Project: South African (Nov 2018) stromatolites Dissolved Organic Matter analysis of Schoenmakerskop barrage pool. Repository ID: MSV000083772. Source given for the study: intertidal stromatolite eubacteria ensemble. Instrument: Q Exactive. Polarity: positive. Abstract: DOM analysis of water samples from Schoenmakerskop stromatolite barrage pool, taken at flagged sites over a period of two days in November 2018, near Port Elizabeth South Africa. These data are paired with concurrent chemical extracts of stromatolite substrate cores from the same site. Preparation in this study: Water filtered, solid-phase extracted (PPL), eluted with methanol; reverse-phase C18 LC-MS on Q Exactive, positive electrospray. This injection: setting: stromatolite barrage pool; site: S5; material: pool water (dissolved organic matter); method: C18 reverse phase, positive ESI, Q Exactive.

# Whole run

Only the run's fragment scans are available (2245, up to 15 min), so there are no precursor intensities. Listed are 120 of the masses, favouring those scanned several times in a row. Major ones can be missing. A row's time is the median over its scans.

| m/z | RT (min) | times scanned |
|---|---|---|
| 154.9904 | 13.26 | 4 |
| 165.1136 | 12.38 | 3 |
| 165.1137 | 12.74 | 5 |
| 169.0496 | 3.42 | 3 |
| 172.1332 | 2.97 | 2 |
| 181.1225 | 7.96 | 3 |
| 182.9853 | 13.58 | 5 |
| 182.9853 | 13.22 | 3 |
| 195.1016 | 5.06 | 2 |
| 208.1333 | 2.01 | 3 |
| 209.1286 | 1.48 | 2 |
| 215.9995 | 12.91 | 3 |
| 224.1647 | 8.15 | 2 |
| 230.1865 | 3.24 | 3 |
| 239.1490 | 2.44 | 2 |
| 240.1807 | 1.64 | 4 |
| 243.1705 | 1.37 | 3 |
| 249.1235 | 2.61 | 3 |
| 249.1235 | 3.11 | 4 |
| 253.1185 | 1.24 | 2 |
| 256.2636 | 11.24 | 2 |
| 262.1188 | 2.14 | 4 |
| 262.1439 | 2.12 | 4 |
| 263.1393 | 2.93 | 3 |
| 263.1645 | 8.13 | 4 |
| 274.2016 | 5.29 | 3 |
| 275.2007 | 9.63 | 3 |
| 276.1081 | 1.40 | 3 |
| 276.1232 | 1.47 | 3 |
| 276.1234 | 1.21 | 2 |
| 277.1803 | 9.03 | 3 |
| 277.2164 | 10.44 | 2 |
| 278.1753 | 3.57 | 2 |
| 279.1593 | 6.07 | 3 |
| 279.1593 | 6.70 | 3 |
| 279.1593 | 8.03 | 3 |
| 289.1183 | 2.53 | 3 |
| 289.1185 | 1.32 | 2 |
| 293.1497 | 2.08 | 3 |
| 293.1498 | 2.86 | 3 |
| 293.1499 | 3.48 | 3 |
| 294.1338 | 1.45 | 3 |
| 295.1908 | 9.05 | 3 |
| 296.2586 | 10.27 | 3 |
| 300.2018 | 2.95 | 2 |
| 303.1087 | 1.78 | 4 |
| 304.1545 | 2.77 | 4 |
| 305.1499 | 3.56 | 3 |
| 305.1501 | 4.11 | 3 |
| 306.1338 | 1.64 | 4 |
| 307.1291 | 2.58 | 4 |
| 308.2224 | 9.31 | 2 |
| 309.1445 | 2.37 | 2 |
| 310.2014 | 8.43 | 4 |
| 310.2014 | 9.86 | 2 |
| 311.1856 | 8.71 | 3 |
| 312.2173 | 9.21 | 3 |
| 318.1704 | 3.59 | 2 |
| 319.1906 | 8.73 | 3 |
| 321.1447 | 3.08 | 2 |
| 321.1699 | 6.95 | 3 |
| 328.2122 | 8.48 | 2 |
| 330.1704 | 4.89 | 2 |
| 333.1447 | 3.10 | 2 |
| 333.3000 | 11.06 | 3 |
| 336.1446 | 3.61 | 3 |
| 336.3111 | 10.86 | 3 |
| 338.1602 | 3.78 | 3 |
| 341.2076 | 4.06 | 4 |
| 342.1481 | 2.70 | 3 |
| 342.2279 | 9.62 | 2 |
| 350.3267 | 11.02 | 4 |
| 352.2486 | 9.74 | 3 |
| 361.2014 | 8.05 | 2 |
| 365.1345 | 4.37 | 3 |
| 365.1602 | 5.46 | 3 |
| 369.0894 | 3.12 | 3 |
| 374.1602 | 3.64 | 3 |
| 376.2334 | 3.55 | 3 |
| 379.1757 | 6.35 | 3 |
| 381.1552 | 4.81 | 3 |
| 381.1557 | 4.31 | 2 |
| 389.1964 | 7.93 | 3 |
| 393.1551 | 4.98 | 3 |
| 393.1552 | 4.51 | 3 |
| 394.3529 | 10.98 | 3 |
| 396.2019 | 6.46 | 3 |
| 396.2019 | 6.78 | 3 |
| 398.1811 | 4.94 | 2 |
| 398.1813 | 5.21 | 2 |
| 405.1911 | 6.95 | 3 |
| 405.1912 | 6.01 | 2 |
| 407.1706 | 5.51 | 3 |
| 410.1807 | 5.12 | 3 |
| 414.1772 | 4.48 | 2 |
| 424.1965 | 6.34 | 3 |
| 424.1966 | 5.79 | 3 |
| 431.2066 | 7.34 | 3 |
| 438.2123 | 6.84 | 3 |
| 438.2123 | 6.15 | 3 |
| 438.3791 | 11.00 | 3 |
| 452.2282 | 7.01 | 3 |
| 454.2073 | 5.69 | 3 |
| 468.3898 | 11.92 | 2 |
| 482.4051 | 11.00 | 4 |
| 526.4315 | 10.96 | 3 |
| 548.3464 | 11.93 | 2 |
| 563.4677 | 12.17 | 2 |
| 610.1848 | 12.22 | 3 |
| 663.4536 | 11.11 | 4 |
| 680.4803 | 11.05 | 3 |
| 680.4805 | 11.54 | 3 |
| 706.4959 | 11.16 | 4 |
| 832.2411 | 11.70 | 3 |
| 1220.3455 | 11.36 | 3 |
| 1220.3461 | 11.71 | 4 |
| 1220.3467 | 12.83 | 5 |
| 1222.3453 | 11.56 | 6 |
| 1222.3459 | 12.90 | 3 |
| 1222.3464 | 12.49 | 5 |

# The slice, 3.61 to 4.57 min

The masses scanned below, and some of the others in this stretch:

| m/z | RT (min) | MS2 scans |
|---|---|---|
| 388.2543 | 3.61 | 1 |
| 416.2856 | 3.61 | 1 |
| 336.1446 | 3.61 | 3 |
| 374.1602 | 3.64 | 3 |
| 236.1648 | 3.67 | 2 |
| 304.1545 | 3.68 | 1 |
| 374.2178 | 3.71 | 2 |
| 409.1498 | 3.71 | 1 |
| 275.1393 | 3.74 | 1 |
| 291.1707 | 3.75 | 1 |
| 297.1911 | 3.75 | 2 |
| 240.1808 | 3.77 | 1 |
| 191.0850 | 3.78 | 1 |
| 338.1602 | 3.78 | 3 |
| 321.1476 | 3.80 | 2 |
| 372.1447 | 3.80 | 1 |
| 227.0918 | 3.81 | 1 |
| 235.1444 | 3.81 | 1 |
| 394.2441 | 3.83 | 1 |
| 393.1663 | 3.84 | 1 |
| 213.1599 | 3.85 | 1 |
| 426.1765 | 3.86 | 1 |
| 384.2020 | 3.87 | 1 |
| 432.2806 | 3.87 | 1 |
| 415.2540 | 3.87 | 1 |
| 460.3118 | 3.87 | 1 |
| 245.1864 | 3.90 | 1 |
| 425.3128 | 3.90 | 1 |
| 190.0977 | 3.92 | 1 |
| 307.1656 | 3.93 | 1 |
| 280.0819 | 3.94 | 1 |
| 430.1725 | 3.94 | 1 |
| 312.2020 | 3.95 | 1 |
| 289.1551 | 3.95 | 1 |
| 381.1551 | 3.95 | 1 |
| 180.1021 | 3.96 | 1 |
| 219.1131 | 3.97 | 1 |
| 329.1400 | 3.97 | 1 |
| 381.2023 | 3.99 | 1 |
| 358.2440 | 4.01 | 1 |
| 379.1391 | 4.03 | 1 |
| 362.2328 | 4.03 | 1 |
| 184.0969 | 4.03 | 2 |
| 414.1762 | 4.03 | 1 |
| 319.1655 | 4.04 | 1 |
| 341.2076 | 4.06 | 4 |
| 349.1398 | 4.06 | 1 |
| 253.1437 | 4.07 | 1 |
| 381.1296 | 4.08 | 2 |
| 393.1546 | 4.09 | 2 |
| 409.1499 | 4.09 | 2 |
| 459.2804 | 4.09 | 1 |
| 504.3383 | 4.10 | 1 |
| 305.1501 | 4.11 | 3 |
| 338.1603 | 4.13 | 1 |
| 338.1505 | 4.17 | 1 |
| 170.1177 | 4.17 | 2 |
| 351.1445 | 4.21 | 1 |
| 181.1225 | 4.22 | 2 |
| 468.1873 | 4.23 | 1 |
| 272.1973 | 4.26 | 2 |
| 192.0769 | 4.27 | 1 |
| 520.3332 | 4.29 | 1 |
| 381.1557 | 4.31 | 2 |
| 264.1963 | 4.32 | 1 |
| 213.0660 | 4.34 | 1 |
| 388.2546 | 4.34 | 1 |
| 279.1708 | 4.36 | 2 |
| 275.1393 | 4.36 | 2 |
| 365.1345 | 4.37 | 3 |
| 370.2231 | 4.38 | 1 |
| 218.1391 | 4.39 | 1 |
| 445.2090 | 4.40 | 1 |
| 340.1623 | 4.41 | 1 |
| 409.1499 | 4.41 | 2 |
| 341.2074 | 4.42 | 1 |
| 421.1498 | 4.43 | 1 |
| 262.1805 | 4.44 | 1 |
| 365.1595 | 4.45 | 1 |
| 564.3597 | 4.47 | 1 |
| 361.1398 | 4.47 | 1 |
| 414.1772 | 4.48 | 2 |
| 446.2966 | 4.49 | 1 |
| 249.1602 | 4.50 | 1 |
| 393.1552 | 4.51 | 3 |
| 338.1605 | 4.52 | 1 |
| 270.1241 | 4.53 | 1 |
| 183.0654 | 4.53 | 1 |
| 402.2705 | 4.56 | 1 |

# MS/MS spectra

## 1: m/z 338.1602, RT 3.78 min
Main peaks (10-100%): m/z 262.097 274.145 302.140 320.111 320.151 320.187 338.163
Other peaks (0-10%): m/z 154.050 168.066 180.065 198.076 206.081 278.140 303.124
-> Mass differences fit H2O to 320.151, 2 H2O to 302.140, CH2O2 + H2O to 274.145. By mass alone: 154.050 C7H8NO3+.

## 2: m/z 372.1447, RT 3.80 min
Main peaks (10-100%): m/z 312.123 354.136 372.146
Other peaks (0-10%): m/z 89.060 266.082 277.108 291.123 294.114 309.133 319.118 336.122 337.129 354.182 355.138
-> Likely formula C20H21NO6 ([M+H]+, ion C20H22NO6+). Confidence 0.81.
Peak assignments:
- m/z 372.146 C20H22NO6+ precursor
- m/z 336.122 C20H18NO4+ (loss of 2 H2O)
- m/z 319.118 C17H19O6+ (loss of C3H3N)
- m/z 312.123 C18H18NO4+ (loss of C2H4O2)
- m/z 291.123 C16H19O5+ (loss of C4H3NO)
- m/z 277.108 C15H17O5+ (loss of C5H5NO)
- m/z 266.082 C16H12NO3+
- m/z 89.060 C4H9O2+

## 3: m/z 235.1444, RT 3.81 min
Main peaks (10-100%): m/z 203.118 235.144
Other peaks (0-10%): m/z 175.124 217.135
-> Likely formula C13H18N2O2 ([M+H]+, ion C13H19N2O2+). Confidence 0.73.
Peak assignments:
- m/z 235.144 C13H19N2O2+ precursor
- m/z 203.118 C12H15N2O+ (loss of CH4O)
- m/z 175.124 C11H15N2+ (loss of C2H4O2)

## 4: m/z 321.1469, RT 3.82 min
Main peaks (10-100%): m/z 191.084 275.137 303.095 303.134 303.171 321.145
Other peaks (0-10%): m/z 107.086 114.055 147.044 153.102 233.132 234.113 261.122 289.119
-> Likely calcium adduct ion: CaC13H26N2O3Na+. Confidence 0.55.

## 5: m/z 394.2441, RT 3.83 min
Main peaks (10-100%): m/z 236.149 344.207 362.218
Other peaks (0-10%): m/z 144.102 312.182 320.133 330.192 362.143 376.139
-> Likely formula C18H35NO8 ([M+H]+, ion C18H36NO8+). Confidence 0.74.
Peak assignments:
- m/z 362.218 C17H32NO7+ (loss of CH4O)
- m/z 344.207 C17H30NO6+
- m/z 330.192 C16H28NO6+
- m/z 236.149 C10H22NO5+
- m/z 144.102 C7H14NO2+

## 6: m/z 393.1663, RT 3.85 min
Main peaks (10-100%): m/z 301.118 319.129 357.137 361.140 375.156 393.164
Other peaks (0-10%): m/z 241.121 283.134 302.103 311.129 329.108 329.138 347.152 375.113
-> Best ion formula, uncertain: C19H25N2O7+. This scan alone may not settle the call. Confidence 0.77.
Peak assignments:
- m/z 393.164 C19H25N2O7+ precursor
- m/z 375.156 C19H23N2O6+ (loss of H2O)
- m/z 361.140 C18H21N2O6+ (loss of CH4O)
- m/z 319.129 C16H19N2O5+ (loss of C3H6O2)
- m/z 302.103 C16H16NO5+ (loss of C3H9NO2)
- m/z 301.118 C16H17N2O4+ (loss of C3H8O3)
- m/z 283.134 C18H19O3+

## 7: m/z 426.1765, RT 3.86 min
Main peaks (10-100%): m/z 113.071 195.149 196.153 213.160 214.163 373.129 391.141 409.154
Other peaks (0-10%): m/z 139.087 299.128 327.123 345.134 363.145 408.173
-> Best ion formula, uncertain: C20H28NO9+. Another ion of the same compound would help confirm this. Some main peaks are unassigned, so the spectrum may be mixed.

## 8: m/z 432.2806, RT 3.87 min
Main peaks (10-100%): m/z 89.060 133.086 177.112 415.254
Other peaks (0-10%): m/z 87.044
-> [M+NH4]+ of C18H38O10, probably Nonaethylene glycol, OCCOCCOCCOCCOCCOCCOCCOCCOCCO. Confidence 0.88.
Structure candidates for C18H38O10 [M+NH4]+, most likely first:
- Nonaethylene glycol, OCCOCCOCCOCCOCCOCCOCCOCCOCCO: 0.88
- other: 0.12
Peak assignments:
- m/z 415.254 C18H39O10+ (loss of NH3)
- m/z 177.112 C8H17O4+ from *CCOCCOCCOCCO
- m/z 89.060 C4H9O2+ from *CCOCCO
- m/z 87.044 C4H7O2+

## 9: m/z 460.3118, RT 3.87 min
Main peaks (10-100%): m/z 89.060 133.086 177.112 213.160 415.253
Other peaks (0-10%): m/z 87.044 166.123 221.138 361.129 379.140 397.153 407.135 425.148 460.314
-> Likely formula C20H42O10 ([M+NH4]+, ion C20H46NO10+). Confidence 0.93. Likely class: Organooxygen compounds.
Peak assignments:
- m/z 460.314 C20H46NO10+ precursor
- m/z 415.253 C18H39O10+ (loss of C2H7N)
- m/z 221.138 C10H21O5+
- m/z 177.112 C8H17O4+
- m/z 166.123 C10H16NO+
- m/z 89.060 C4H9O2+
- m/z 87.044 C4H7O2+

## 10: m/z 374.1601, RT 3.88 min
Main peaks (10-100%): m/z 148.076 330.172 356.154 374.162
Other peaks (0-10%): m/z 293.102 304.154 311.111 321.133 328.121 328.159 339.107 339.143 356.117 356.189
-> Best ion formula, uncertain: C20H24NO6+. This scan alone may not settle the call.

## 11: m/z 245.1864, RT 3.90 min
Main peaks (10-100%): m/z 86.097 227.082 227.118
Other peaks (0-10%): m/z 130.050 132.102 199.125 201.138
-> Likely formula C12H24N2O3 ([M+H]+, ion C12H25N2O3+). Confidence 0.94.
Peak assignments:
- m/z 132.102 C6H14NO2+
- m/z 130.050 C5H8NO3+
- m/z 86.097 C5H12N+

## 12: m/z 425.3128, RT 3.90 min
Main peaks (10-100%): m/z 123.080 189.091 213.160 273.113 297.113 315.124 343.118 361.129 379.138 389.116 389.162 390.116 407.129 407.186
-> Best ion formula, uncertain: C22H41N4O4+. This scan alone may not settle the call. Some main peaks are unassigned, so the spectrum may be mixed.

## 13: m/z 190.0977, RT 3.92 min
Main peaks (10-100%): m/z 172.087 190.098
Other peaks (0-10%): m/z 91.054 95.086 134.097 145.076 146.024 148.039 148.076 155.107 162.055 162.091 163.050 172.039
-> The ion is C10H12N3O+. Confidence 0.94.
Peak assignments:
- m/z 190.098 C10H12N3O+ precursor
- m/z 172.087 C10H10N3+ (loss of H2O)
- m/z 148.076 C9H10NO+ (loss of CH2N2)
- m/z 145.076 C9H9N2+ (loss of CH3NO)
- m/z 134.097 C9H12N+ (loss of CN2O)
- m/z 95.086 C7H11+ (loss of C3HN3O)
- m/z 91.054 C7H7+ (loss of C3H5N3O)

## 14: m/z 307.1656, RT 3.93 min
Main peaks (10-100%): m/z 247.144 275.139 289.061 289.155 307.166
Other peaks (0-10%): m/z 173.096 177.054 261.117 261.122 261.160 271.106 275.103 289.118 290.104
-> Likely formula C16H22N2O4 ([M+H]+, ion C16H23N2O4+). Confidence 0.79.
Structure candidates for C16H22N2O4 [M+H]+, most likely first:
- Diatretol, COC1(CC(C)C)NC(=O)C(O)(Cc2ccccc2)NC1=O: 0.23
- other: 0.77
Peak assignments:
- m/z 307.166 C16H23N2O4+ precursor
- m/z 289.155 C16H21N2O3+ (loss of H2O)
- m/z 275.139 C15H19N2O3+ (loss of CH4O)
- m/z 261.160 C15H21N2O2+ (loss of CH2O2)
- m/z 247.144 C14H19N2O2+ (loss of C2H4O2)
- m/z 177.054 C10H9O3+
- m/z 173.096 C12H13O+

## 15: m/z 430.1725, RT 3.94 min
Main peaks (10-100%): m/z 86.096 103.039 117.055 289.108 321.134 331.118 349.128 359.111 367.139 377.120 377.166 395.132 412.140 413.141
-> Best ion formula, uncertain: C19H28NO10+. This scan alone may not settle the call. Confidence 0.63.
Peak assignments:
- m/z 367.139 C18H23O8+ (loss of CH5NO2)
- m/z 349.128 C18H21O7+
- m/z 331.118 C18H19O6+
- m/z 321.134 C17H21O6+
- m/z 289.108 C16H17O5+
- m/z 117.055 C5H9O3+
- m/z 103.039 C4H7O3+

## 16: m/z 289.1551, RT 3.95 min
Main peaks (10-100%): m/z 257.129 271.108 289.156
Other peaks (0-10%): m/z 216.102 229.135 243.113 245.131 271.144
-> Elutes with scan 14, and the two masses fit one molecule, C16H22N2O4, as [M+H]+ there and [M+H-H2O]+ here. From this scan alone: Tentatively COC(=O)c1ccc(C)cc1C1=NC(C)(C(C)C)C(=O)N1 (C16H20N2O3, [M+H]+). Confidence 0.58.
Structure candidates for C16H20N2O3 [M+H]+, most likely first:
- COC(=O)c1ccc(C)cc1C1=NC(C)(C(C)C)C(=O)N1: 0.58
- Imazamethabenz methyl (meta), COC(=O)c1cc(C)ccc1C1=NC(C)(C(C)C)C(=O)N1: 0.16
- Rollipyrrole, C=CC1=C(C)C(=O)NC1(C=C1NC(=O)C(CC)=C1C)OC: 0.06
- CCC1=C(C)C(=O)NC1=Cc1[nH]c(C)c(C(=O)OC)c1C: 0.04
- other: 0.16
Peak assignments:
- m/z 289.156 C16H21N2O3+ precursor
- m/z 271.144 C16H19N2O2+ (loss of H2O)
- m/z 257.129 C15H17N2O2+ (loss of CH4O)
- m/z 243.113 C14H15N2O2+ (loss of C2H6O)
- m/z 229.135 C14H17N2O+ (loss of C2H4O2)
- m/z 216.102 C13H14NO2+ (loss of C3H7NO)

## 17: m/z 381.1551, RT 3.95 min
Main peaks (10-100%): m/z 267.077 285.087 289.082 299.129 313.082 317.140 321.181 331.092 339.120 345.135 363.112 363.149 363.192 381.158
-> The ion is C19H25O8+. This scan alone may not settle the call.

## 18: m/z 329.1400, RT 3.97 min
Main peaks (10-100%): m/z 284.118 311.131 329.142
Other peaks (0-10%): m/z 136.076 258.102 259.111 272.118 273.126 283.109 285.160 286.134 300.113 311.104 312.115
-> Mass differences fit HNCO to 286.134, CH3NO to 284.118. By mass alone: 136.076 C8H10NO+.

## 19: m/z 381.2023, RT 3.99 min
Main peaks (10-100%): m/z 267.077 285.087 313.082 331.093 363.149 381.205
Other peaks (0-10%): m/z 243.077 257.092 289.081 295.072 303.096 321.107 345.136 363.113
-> Not annotated.

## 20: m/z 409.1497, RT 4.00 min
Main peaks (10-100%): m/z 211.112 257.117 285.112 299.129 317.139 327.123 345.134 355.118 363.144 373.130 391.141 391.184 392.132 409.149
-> The ion is C20H25O9+. Confidence 1.00.
Peak assignments:
- m/z 409.149 C20H25O9+ precursor
- m/z 363.144 C19H23O7+ (loss of CH2O2)
- m/z 355.118 C20H19O6+ (loss of 3 H2O)
- m/z 345.134 C19H21O6+ (loss of CH2O2 + H2O)
- m/z 327.123 C19H19O5+
- m/z 317.139 C18H21O5+ (loss of C2H4O4)
- m/z 299.129 C18H19O4+
- m/z 285.112 C17H17O4+
- m/z 257.117 C16H17O3+
- m/z 211.112 C15H15O+

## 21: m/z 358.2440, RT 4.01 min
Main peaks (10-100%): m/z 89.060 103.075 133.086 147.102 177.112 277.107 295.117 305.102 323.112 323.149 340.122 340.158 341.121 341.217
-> Tentatively COCCOCCOCCOCCOCCOCCOCCO or a related isomer (C15H32O8, [M+NH4]+). Confidence 0.51.
Structure candidates for C15H32O8 [M+NH4]+, most likely first:
- COCCOCCOCCOCCOCCOCCOCCO: 0.40
- other: 0.60
Peak assignments:
- m/z 341.217 C15H33O8+ (loss of NH3)
- m/z 177.112 C8H17O4+
- m/z 147.102 C7H15O3+
- m/z 103.075 C5H11O2+
- m/z 89.060 C4H9O2+

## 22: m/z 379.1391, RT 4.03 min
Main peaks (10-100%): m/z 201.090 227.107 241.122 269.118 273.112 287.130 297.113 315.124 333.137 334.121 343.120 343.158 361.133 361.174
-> The ion is C19H23O8+.

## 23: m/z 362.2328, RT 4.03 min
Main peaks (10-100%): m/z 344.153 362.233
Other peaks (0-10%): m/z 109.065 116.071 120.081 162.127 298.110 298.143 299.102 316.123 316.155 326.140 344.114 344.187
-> By mass alone: 162.127 C11H16N+, 120.081 C8H10N+, 116.071 C5H10NO2+, 109.065 C7H9O+. Often a marker: 120.081 (phenylalanine immonium); isomers are possible.

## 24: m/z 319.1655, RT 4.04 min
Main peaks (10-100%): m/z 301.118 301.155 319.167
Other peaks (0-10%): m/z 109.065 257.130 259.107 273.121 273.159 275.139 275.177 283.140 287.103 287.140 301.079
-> Likely formula C17H22N2O4 ([M+H]+, ion C17H23N2O4+). Confidence 0.80.
Peak assignments:
- m/z 319.167 C17H23N2O4+ precursor
- m/z 301.155 C17H21N2O3+ (loss of H2O)
- m/z 287.140 C16H19N2O3+ (loss of CH4O)
- m/z 275.139 C15H19N2O3+ (loss of C2H4O)
- m/z 273.159 C16H21N2O2+ (loss of CH2O2)
- m/z 259.107 C14H15N2O3+ (loss of C3H8O)
- m/z 109.065 C7H9O+

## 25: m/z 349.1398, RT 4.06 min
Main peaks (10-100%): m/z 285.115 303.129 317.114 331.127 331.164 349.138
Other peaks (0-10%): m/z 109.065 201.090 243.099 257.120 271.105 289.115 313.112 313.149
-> Best ion formula, uncertain: C17H21N2O6+.

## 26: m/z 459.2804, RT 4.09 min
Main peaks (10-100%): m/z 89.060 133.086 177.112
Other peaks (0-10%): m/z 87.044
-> decaethylene glycol, OCCOCCOCCOCCOCCOCCOCCOCCOCCOCCO; C20H42O11, [M+H]+. No standard was run. Confidence 0.92.
Structure candidates for C20H42O11 [M+H]+, most likely first:
- decaethylene glycol, OCCOCCOCCOCCOCCOCCOCCOCCOCCOCCO: 0.92
- other: 0.08
Peak assignments:
- m/z 177.112 C8H17O4+ from *CCOCCOCCOCCO
- m/z 89.060 C4H9O2+ from *CCOCCO
- m/z 87.044 C4H7O2+

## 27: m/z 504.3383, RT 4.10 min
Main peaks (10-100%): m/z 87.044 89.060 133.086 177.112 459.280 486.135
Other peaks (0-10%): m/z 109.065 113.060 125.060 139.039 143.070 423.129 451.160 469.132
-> Best ion formula, uncertain: C22H50NO11+. Confidence 0.53.
Peak assignments:
- m/z 459.280 C20H43O11+ (loss of C2H7N)
- m/z 177.112 C8H17O4+
- m/z 143.070 C7H11O3+
- m/z 139.039 C7H7O3+
- m/z 125.060 C7H9O2+
- m/z 113.060 C6H9O2+
- m/z 109.065 C7H9O+
- m/z 89.060 C4H9O2+
- m/z 87.044 C4H7O2+

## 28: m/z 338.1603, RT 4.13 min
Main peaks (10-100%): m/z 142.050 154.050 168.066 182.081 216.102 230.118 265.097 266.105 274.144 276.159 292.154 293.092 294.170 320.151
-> Mass differences fit CO2 to 294.170, CH2O2 to 292.154, CH2O2 + H2O to 274.144. By mass alone: 168.066 C8H10NO3+, 154.050 C7H8NO3+, 142.050 C6H8NO3+.

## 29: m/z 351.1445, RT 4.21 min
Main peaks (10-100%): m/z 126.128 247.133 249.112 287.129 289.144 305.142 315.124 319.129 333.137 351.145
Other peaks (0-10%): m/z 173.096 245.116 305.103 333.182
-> Likely formula C18H22O7 ([M+H]+, ion C18H23O7+). Confidence 0.94.
Structure candidates for C18H22O7 [M+H]+, most likely first:
- CCc1oc(=O)cc2c1CC1OC(=O)C3(C)C(O)C(O)C(O)C2(C)C13: 0.10
- CC(C)c1oc(=O)cc2c1C(O)C1OC(=O)C3CC(O)C(O)C2(C)C31: 0.07
- other: 0.83
Peak assignments:
- m/z 351.145 C18H23O7+ precursor
- m/z 289.144 C17H21O4+ (loss of CH2O3)
- m/z 249.112 C14H17O4+
- m/z 247.133 C15H19O3+
- m/z 245.116 C15H17O3+
- m/z 173.096 C12H13O+

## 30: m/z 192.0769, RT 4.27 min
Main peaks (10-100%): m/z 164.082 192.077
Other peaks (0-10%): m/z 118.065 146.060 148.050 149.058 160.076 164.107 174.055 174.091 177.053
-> Likely formula C9H9N3O2 ([M+H]+, ion C9H10N3O2+). Confidence 0.91.
Peak assignments:
- m/z 192.077 C9H10N3O2+ precursor
- m/z 177.053 C8H7N3O2+•
- m/z 164.082 C8H10N3O+ (loss of CO)
- m/z 149.058 C7H7N3O+•
- m/z 148.050 C7H6N3O+ (loss of C2H4O)
- m/z 118.065 C8H8N+ (loss of CH2N2O2)

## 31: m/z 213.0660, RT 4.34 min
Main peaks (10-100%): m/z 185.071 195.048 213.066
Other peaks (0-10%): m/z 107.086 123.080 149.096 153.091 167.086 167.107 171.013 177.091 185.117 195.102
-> Likely formula C12H8N2O2 ([M+H]+, ion C12H9N2O2+). Confidence 0.99.
Structure candidates for C12H8N2O2 [M+H]+, most likely first:
- 9H-pyrido[3,4-b]indole-3-carboxylic acid, O=C(O)c1cc2c(cn1)[nH]c1ccccc12: 0.22
- other: 0.78
Peak assignments:
- m/z 213.066 C12H9N2O2+ precursor
- m/z 185.071 C11H9N2O+ (loss of CO)

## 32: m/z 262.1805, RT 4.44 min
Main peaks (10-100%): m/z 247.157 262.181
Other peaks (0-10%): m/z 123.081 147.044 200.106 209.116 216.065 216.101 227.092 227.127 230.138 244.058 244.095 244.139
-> Best ion formula, uncertain: C16H24NO2+.

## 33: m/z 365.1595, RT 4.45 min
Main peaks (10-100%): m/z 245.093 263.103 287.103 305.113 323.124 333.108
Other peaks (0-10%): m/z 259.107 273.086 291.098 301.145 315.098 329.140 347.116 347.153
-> The ion is C19H25O7+. This scan alone may not settle the call. Some main peaks are unassigned, so the spectrum may be mixed.

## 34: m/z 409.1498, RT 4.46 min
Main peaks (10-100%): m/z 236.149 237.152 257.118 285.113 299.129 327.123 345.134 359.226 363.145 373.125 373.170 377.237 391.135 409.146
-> The ion is C20H25O9+.

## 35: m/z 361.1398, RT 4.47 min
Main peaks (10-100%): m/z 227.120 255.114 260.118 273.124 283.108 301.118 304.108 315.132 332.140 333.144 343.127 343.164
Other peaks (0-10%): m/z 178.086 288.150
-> Best ion formula, uncertain: C18H21N2O6+. Confidence 0.65.
Peak assignments:
- m/z 301.118 C16H17N2O4+ (loss of C2H4O2)
- m/z 283.108 C16H15N2O3+ (loss of C2H6O3)
- m/z 273.124 C15H17N2O3+ (loss of C3H4O3)
- m/z 255.114 C15H15N2O2+
- m/z 178.086 C10H12NO2+

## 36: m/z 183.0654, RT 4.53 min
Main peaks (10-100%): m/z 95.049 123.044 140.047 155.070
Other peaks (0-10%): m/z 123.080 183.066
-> Likely formula C9H10O4 ([M+H]+, ion C9H11O4+). Confidence 0.96.
Structure candidates for C9H10O4 [M+H]+, most likely first:
- Syringaldehyde, COc1cc(C=O)cc(OC)c1O: 0.28
- 5-hydroxy-2,4-dimethoxybenzaldehyde, COc1cc(OC)c(C=O)cc1O: 0.03
- 4-hydroxy-2,5-dimethoxybenzaldehyde, COc1cc(C=O)c(OC)cc1O: 0.03
- other: 0.66
Peak assignments:
- m/z 183.066 C9H11O4+ precursor
- m/z 155.070 C8H11O3+ (loss of CO)
- m/z 140.047 C7H8O3+•
- m/z 123.044 C7H7O2+ (loss of C2H4O2)
- m/z 95.049 C6H7O+ (loss of C3H4O3)

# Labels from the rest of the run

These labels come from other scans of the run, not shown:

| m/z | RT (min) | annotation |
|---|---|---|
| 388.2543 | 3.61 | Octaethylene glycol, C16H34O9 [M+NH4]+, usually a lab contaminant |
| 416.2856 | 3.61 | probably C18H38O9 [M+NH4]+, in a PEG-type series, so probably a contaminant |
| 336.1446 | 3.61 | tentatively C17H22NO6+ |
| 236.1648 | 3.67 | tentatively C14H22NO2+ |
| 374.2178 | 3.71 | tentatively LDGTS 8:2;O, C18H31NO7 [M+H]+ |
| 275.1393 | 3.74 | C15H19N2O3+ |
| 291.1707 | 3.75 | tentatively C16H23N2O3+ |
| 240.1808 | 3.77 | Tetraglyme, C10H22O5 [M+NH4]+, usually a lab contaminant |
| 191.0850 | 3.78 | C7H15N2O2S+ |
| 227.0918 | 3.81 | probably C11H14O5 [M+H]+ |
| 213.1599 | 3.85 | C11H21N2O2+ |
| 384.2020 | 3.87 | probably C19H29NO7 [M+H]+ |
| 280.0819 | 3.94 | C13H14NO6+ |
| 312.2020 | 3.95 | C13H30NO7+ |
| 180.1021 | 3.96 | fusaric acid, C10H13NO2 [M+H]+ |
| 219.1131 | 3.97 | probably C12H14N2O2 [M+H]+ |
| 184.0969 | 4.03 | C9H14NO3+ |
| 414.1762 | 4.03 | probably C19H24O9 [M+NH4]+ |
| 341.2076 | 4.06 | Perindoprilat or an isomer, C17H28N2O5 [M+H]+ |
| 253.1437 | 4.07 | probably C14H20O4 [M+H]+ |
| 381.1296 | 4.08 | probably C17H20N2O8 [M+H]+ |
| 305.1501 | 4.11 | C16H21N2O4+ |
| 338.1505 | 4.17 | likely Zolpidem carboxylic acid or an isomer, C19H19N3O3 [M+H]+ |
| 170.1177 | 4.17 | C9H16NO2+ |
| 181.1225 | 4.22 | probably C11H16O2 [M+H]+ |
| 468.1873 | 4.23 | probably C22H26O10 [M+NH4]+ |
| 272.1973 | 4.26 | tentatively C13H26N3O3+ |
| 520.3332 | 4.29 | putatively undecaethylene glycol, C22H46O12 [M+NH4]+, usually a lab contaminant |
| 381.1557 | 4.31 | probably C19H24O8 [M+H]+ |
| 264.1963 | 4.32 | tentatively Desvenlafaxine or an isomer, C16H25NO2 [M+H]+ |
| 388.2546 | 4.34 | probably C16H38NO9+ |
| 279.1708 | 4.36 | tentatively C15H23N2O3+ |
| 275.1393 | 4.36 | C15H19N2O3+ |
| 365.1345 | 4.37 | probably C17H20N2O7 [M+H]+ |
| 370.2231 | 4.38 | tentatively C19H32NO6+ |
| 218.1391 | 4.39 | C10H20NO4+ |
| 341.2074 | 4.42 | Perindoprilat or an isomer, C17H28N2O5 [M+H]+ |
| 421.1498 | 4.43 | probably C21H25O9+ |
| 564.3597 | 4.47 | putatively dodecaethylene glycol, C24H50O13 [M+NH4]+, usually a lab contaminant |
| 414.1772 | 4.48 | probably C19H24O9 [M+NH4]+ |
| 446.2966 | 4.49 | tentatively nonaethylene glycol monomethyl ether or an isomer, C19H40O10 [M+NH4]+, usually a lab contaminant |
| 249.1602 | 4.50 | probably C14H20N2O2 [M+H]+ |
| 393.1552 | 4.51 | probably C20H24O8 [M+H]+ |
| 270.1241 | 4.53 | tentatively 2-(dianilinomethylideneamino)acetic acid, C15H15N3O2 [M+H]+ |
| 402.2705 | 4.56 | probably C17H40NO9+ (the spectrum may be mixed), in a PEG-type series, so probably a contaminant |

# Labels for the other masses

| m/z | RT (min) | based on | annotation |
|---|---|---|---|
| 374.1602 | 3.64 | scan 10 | tentatively C20H24NO6+ |
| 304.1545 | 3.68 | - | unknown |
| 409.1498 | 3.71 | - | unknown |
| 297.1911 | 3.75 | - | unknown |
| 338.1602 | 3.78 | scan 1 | unknown |
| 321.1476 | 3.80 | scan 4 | probably a calcium adduct ion |
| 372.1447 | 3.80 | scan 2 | probably C20H21NO6 [M+H]+ |
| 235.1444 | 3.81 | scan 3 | probably C13H18N2O2 [M+H]+ |
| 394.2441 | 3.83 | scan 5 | probably C18H35NO8 [M+H]+ |
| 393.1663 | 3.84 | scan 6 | tentatively C19H25N2O7+ |
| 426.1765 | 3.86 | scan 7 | tentatively C20H28NO9+ (the spectrum may be mixed) |
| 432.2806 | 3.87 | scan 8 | likely Nonaethylene glycol, C18H38O10 [M+NH4]+, usually a lab contaminant |
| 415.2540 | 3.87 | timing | probably [M+H]+ of the molecule that gives 432.2806 (likely Nonaethylene glycol), usually a lab contaminant |
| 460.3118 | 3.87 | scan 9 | probably C20H42O10 [M+NH4]+, in a PEG-type series, so probably a contaminant |
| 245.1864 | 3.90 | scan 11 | probably C12H24N2O3 [M+H]+ |
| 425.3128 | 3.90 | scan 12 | tentatively C22H41N4O4+ (the spectrum may be mixed) |
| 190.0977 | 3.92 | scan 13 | C10H12N3O+ |
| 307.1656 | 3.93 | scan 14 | probably C16H22N2O4 [M+H]+ |
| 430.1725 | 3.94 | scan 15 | tentatively C19H28NO10+ |
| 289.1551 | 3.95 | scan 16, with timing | tentatively COC(=O)c1ccc(C)cc1C1=NC(C)(C(C)C)C(=O)N1, C16H20N2O3 [M+H]+, though it may just be [M+H-H2O]+ of the molecule that gives 307.1656 (C16H22N2O4) |
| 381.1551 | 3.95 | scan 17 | probably C19H25O8+ |
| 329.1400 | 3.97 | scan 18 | unknown |
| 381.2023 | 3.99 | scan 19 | unknown |
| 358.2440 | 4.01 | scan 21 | tentatively COCCOCCOCCOCCOCCOCCOCCO or an isomer, C15H32O8 [M+NH4]+, usually a lab contaminant |
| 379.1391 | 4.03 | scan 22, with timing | probably [M+H-H2O]+ of the molecule that gives 414.1762 (C19H24O9) |
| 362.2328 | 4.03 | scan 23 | unknown |
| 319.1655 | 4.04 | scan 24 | probably C17H22N2O4 [M+H]+ |
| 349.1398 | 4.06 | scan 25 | tentatively C17H21N2O6+ |
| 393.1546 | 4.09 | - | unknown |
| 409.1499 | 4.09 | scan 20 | C20H25O9+ |
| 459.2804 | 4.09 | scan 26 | decaethylene glycol, C20H42O11 [M+H]+, usually a lab contaminant |
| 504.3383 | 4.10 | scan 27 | tentatively C22H50NO11+, in a PEG-type series, so probably a contaminant |
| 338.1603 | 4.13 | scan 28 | unknown |
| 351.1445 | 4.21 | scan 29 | probably C18H22O7 [M+H]+ |
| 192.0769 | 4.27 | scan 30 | probably C9H9N3O2 [M+H]+ |
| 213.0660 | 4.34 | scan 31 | probably C12H8N2O2 [M+H]+ |
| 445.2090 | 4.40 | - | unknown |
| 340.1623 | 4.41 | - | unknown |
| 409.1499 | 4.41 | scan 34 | probably C20H25O9+ |
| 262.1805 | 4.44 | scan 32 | tentatively C16H24NO2+ |
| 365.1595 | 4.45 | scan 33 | probably C19H25O7+ (the spectrum may be mixed) |
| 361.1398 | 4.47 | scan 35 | tentatively C18H21N2O6+ |
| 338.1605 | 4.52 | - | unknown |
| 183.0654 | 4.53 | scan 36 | probably C9H10O4 [M+H]+ |

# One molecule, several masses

- At 3.87 min, 2 masses probably come from one molecule, likely Nonaethylene glycol (C18H38O10), usually a lab contaminant: 432.2806 [M+NH4]+ and 415.2540 [M+H]+.
- At 4.03 min, 2 masses probably come from one molecule, C19H24O9: 414.1762 [M+NH4]+ and 379.1391 [M+H-H2O]+.